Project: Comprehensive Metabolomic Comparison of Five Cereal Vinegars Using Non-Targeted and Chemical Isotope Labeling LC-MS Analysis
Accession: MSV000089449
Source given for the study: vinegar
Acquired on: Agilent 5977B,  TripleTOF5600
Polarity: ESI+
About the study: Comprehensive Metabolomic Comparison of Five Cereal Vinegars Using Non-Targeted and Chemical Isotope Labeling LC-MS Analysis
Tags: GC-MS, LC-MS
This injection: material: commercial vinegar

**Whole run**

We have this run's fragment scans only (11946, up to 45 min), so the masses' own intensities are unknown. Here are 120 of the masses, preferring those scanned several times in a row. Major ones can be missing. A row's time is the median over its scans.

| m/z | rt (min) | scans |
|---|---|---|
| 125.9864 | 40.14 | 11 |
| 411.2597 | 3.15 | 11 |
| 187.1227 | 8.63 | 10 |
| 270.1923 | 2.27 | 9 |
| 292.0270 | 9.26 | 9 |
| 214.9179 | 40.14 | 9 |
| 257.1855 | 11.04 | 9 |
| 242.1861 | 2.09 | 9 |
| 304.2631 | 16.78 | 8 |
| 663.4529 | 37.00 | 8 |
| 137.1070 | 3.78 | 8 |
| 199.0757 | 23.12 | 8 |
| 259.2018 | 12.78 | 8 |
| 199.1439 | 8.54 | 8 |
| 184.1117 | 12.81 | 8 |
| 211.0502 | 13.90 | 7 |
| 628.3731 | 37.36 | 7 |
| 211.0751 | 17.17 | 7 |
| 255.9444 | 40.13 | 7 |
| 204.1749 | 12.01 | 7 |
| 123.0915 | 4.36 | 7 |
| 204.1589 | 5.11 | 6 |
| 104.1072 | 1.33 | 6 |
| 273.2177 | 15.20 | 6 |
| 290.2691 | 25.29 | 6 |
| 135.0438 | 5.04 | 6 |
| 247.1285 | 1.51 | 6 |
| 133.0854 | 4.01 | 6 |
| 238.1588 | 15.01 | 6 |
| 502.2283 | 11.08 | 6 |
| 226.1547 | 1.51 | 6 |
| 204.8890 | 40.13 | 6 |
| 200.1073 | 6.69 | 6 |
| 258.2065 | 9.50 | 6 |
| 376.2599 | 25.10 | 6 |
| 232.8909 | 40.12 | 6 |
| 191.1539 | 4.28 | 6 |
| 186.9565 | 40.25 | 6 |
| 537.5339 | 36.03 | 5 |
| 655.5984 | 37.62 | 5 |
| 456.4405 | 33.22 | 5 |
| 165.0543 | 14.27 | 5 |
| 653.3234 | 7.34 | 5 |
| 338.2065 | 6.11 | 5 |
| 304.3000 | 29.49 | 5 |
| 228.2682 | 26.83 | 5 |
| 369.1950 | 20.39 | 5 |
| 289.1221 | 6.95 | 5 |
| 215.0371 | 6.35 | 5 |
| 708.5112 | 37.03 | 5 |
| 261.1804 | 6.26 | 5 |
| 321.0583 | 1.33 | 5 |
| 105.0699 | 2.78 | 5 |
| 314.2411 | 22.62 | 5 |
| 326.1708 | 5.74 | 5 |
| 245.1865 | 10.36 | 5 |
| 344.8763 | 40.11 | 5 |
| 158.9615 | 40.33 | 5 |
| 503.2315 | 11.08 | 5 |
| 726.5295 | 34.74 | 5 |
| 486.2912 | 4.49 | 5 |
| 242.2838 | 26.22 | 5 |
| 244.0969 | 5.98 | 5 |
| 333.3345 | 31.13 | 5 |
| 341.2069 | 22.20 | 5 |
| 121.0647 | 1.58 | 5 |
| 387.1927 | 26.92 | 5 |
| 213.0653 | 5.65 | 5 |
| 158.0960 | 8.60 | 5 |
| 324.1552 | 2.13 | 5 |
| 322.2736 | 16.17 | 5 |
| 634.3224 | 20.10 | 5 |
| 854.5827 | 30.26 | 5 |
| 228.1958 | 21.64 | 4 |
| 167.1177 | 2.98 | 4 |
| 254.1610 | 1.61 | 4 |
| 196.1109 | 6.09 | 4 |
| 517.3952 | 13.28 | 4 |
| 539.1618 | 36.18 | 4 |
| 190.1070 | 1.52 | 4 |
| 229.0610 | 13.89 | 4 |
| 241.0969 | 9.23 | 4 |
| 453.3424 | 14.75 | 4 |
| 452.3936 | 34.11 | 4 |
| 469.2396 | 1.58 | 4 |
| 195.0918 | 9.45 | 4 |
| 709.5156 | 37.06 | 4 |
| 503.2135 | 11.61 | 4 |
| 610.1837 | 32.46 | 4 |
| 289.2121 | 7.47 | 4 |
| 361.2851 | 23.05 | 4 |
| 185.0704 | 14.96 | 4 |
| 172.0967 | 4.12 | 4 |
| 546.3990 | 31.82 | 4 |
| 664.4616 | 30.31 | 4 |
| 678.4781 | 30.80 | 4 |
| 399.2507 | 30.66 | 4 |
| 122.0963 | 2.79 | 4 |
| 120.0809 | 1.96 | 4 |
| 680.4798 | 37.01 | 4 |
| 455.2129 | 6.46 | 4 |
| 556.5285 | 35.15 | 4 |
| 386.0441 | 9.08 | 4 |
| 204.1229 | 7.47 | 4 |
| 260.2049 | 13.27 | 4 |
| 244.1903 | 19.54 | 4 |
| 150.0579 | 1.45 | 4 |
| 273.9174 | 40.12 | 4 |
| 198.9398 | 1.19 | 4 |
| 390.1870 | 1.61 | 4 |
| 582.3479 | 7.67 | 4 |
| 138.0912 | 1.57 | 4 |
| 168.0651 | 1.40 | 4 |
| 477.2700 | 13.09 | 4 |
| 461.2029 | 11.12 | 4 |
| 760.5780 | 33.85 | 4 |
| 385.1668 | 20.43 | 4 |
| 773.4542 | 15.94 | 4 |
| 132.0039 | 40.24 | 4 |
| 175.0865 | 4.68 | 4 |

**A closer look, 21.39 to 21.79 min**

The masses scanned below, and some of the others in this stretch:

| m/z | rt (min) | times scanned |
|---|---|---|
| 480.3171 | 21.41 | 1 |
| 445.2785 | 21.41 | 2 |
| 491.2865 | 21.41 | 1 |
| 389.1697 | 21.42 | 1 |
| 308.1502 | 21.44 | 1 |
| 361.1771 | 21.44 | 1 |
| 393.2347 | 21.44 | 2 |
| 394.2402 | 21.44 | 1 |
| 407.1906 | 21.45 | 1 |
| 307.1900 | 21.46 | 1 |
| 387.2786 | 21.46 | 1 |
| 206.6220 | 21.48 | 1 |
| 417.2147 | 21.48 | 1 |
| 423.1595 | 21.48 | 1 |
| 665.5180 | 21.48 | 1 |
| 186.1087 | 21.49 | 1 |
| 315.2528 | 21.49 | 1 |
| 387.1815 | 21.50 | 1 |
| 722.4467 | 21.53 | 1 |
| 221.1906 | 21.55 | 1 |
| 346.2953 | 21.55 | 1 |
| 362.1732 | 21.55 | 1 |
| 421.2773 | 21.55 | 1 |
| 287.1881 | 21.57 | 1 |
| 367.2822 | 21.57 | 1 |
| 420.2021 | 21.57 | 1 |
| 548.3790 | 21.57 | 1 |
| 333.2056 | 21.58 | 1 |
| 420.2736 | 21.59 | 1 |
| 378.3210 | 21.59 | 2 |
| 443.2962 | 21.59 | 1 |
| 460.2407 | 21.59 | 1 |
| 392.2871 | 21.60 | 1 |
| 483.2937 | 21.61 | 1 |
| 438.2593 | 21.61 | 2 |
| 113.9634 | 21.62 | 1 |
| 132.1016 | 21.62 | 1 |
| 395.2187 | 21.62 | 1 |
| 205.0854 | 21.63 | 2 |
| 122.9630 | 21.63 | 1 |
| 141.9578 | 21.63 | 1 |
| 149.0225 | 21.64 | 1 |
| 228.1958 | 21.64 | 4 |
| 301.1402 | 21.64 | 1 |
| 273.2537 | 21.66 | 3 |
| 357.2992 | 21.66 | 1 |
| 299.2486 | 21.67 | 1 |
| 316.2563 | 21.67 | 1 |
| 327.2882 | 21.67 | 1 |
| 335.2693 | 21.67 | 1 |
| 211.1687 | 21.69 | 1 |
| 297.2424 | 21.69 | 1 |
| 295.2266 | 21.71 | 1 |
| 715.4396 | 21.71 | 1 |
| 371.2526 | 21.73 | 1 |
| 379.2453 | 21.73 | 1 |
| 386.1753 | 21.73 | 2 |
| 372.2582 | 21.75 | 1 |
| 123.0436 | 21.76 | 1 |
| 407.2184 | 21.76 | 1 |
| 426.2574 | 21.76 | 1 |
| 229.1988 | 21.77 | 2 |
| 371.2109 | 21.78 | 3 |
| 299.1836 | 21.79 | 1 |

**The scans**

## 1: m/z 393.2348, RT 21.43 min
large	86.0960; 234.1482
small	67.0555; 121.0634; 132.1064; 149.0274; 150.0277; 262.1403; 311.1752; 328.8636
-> Small ions: 86.0960 C5H12N+, 67.0555 C5H7+. No formula scored well. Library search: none.

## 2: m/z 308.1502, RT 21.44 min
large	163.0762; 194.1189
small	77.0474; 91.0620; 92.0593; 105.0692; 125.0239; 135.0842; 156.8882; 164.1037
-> Tentative formulas, best first: C16H22NO5+ 0.33. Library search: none.

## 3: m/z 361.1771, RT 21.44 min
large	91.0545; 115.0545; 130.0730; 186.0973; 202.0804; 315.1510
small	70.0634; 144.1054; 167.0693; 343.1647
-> Small ions: 115.0545 C9H7+, 91.0545 C7H7+. No formula scored well. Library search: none.

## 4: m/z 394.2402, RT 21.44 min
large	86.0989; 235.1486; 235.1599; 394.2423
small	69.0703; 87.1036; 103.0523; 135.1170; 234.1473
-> Small ions: 135.1170 C10H15+, 69.0703 C5H9+. No formula scored well. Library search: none.

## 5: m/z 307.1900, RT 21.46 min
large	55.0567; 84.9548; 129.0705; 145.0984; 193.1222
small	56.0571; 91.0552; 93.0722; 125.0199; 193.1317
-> Tentative composition C18H27O4+.

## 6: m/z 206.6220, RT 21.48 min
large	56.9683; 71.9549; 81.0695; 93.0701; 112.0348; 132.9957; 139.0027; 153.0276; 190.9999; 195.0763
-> No formula scored well. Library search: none.

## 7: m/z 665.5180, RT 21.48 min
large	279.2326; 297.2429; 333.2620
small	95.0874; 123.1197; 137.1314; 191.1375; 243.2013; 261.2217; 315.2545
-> Ion formula C36H73O10+; adduct and structure open. Confidence 0.99.
Annotated peaks: 261.2217 C18H29O+ | 279.2326 C18H31O2+ | 297.2429 C18H33O3+ | 315.2545 C18H35O4+ | 333.2620 C18H37O5+

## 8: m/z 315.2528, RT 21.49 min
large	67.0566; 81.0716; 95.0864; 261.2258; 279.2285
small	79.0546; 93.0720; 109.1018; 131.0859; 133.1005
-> Tentative composition C18H35O4+. Another ion of the same compound would help confirm this.

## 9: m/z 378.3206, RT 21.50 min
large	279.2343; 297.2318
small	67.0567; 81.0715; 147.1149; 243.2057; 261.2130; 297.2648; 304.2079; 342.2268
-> Tentative formulas, best first: C20H44NO5+ 0.37. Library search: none.

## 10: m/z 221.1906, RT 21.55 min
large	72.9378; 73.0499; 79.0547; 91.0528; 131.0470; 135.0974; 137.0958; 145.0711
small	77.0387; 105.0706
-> Ion formula C15H25O+; adduct and structure open.

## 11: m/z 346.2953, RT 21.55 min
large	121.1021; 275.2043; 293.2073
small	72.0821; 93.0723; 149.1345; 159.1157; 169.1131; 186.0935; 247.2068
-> Small ions: 121.1021 C9H13+, 72.0821 C4H10N+. No formula scored well. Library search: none.

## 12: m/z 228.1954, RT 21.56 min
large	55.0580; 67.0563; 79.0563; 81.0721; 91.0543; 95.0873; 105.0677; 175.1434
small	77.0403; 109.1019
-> Ion formula C13H26NO2+; adduct and structure open. A better scan would help confirm this. Some main peaks are unassigned, so the spectrum may be mixed.

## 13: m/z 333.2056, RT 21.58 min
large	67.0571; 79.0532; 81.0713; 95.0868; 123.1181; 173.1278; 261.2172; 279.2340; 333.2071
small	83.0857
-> C20H29O4+; most likely C20H28O4 as [M+H]+. No structure assigned.

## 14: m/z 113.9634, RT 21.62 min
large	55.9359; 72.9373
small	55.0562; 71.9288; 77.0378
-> Reads as inorganic or metal-containing ion. Confidence 0.80.

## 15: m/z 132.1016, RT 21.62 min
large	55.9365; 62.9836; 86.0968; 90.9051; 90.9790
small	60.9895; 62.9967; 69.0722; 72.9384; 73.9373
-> C6H14NO2+; most likely C6H13NO2 as [M+H]+. No structure assigned. Some main peaks are unassigned, so the spectrum may be mixed.

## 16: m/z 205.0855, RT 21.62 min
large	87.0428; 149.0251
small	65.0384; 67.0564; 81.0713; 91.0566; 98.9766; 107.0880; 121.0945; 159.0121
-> Ion formula C12H13O3+; adduct and structure open. A better scan would help confirm this. Some main peaks are unassigned, so the spectrum may be mixed.

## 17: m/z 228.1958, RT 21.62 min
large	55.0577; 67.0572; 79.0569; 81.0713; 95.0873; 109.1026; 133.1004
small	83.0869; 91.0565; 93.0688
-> Ion formula C13H26NO2+; adduct and structure open. A better scan would help confirm this. Some main peaks are unassigned, so the spectrum may be mixed.

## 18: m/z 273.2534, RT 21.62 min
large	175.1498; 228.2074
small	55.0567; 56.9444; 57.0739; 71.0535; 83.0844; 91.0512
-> Tentative formulas, best first: C15H33N2O2+ 0.09. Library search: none.

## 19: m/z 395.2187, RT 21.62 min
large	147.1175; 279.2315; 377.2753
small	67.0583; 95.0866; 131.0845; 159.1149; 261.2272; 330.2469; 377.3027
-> Tentative composition C23H32NaO4+.

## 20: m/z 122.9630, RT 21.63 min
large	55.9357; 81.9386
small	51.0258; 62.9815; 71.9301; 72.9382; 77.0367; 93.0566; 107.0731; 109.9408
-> Reads as inorganic or metal-containing ion. Confidence 0.80.

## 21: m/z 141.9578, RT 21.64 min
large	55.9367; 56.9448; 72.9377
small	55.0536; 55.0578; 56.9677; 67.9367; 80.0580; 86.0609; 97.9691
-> Reads as inorganic or metal-containing ion. Confidence 0.80.

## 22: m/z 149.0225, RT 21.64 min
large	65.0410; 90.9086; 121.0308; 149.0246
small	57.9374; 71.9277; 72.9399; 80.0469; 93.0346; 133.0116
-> Ion formula C8H5O3+; adduct and structure open. Some main peaks are unassigned, so the spectrum may be mixed.

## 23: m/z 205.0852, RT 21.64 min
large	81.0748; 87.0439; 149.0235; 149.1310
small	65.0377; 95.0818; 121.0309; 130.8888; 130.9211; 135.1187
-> Tentative composition C12H13O3+.

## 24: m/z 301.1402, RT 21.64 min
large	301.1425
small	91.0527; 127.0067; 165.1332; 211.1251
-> Tentative composition C16H22NaO4+.

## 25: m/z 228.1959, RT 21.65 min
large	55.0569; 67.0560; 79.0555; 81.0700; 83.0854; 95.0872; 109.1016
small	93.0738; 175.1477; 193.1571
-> Ion formula C13H26NO2+; adduct and structure open. Some main peaks are unassigned, so the spectrum may be mixed.

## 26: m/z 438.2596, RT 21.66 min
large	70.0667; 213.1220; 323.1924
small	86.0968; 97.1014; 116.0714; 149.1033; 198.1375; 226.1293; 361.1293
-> Small ions: 116.0714 C5H10NO2+, 86.0968 C5H12N+. No formula scored well. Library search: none.

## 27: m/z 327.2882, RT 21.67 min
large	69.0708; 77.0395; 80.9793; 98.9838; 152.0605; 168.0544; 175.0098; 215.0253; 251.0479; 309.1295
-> Small ions: 77.0395 C6H5+, 69.0708 C5H9+. No formula scored well. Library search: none.

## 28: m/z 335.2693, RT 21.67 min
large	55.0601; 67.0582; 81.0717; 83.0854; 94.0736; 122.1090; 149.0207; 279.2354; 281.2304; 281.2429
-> Small ions: 83.0854 C6H11+. No formula scored well. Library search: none.

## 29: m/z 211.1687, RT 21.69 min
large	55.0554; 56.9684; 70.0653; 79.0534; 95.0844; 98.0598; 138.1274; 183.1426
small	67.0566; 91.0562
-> Small ions: 138.1274 C9H16N+, 55.0554 C4H7+. No formula scored well. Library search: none.

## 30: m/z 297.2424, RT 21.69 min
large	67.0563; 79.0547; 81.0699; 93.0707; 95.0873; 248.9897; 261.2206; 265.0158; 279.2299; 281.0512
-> Tentative composition C18H33O3+. Some main peaks are unassigned, so the spectrum may be mixed.

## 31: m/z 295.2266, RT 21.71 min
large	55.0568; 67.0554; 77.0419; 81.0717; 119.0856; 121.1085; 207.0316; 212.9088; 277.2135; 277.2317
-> Ion formula C18H31O3+; adduct and structure open.

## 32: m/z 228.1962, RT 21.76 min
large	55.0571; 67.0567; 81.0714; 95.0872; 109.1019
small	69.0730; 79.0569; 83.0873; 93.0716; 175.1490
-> Tentative composition C13H26NO2+. Another ion of the same compound would help confirm this. Some main peaks are unassigned, so the spectrum may be mixed.

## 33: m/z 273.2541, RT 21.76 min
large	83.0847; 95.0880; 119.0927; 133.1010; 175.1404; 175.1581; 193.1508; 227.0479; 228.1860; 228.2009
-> Small ions: 83.0847 C6H11+. No formula scored well. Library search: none.

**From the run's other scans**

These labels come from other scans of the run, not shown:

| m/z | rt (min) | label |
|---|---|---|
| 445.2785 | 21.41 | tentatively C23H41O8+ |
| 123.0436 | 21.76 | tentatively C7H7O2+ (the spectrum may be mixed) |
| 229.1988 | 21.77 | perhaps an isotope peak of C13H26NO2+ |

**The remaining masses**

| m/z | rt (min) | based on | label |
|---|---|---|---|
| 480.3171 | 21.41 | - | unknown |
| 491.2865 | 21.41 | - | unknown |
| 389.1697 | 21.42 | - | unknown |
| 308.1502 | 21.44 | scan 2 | unknown |
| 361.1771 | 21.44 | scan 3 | unknown |
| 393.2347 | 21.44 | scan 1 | unknown |
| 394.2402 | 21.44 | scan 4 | unknown |
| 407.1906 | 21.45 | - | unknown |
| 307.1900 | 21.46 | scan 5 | tentatively C18H27O4+ |
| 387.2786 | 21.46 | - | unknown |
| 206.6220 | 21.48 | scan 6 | unknown |
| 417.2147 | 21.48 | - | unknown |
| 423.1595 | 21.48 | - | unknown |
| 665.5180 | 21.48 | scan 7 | C36H73O10+ |
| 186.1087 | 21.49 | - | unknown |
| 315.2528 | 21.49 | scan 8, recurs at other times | tentatively C18H35O4+ (perhaps background, or a peak's tail) |
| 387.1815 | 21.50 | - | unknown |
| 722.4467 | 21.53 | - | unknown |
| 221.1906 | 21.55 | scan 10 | probably C15H25O+ |
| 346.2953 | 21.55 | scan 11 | unknown |
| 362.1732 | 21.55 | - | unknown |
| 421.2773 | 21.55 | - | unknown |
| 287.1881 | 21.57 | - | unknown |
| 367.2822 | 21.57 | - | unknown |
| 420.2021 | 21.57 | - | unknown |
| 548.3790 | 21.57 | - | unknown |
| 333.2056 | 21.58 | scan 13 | probably C20H28O4 [M+H]+ |
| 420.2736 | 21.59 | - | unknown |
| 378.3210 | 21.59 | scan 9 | unknown |
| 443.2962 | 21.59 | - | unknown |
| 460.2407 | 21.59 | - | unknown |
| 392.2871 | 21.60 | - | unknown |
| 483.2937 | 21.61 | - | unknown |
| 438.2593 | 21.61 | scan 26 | unknown |
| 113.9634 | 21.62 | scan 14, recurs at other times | probably an inorganic or metal-containing ion (perhaps background, or a peak's tail) |
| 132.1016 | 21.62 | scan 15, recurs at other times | probably C6H13NO2 [M+H]+ (the spectrum may be mixed) (perhaps background, or a peak's tail) |
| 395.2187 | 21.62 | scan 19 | tentatively C23H32NaO4+ |
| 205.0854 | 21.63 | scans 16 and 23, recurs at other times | probably C12H13O3+ (the spectrum may be mixed) (perhaps background, or a peak's tail) |
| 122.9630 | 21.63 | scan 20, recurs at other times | probably an inorganic or metal-containing ion (perhaps background, or a peak's tail) |
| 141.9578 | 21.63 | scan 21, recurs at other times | probably an inorganic or metal-containing ion (perhaps background, or a peak's tail) |
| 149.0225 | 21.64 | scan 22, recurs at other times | probably C8H5O3+ (the spectrum may be mixed) (perhaps background, or a peak's tail) |
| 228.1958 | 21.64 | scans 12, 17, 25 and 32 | probably C13H26NO2+ (the spectrum may be mixed) |
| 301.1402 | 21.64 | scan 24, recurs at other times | tentatively C16H22NaO4+ (perhaps background, or a peak's tail) |
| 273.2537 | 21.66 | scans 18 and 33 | unknown |
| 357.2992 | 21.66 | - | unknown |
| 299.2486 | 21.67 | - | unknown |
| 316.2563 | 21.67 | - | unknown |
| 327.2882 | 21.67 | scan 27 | unknown |
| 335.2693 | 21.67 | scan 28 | unknown |
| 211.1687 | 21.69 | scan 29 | unknown |
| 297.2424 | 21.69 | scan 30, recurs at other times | tentatively C18H33O3+ (the spectrum may be mixed) (perhaps background, or a peak's tail) |
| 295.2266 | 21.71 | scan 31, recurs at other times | probably C18H31O3+ (perhaps background, or a peak's tail) |
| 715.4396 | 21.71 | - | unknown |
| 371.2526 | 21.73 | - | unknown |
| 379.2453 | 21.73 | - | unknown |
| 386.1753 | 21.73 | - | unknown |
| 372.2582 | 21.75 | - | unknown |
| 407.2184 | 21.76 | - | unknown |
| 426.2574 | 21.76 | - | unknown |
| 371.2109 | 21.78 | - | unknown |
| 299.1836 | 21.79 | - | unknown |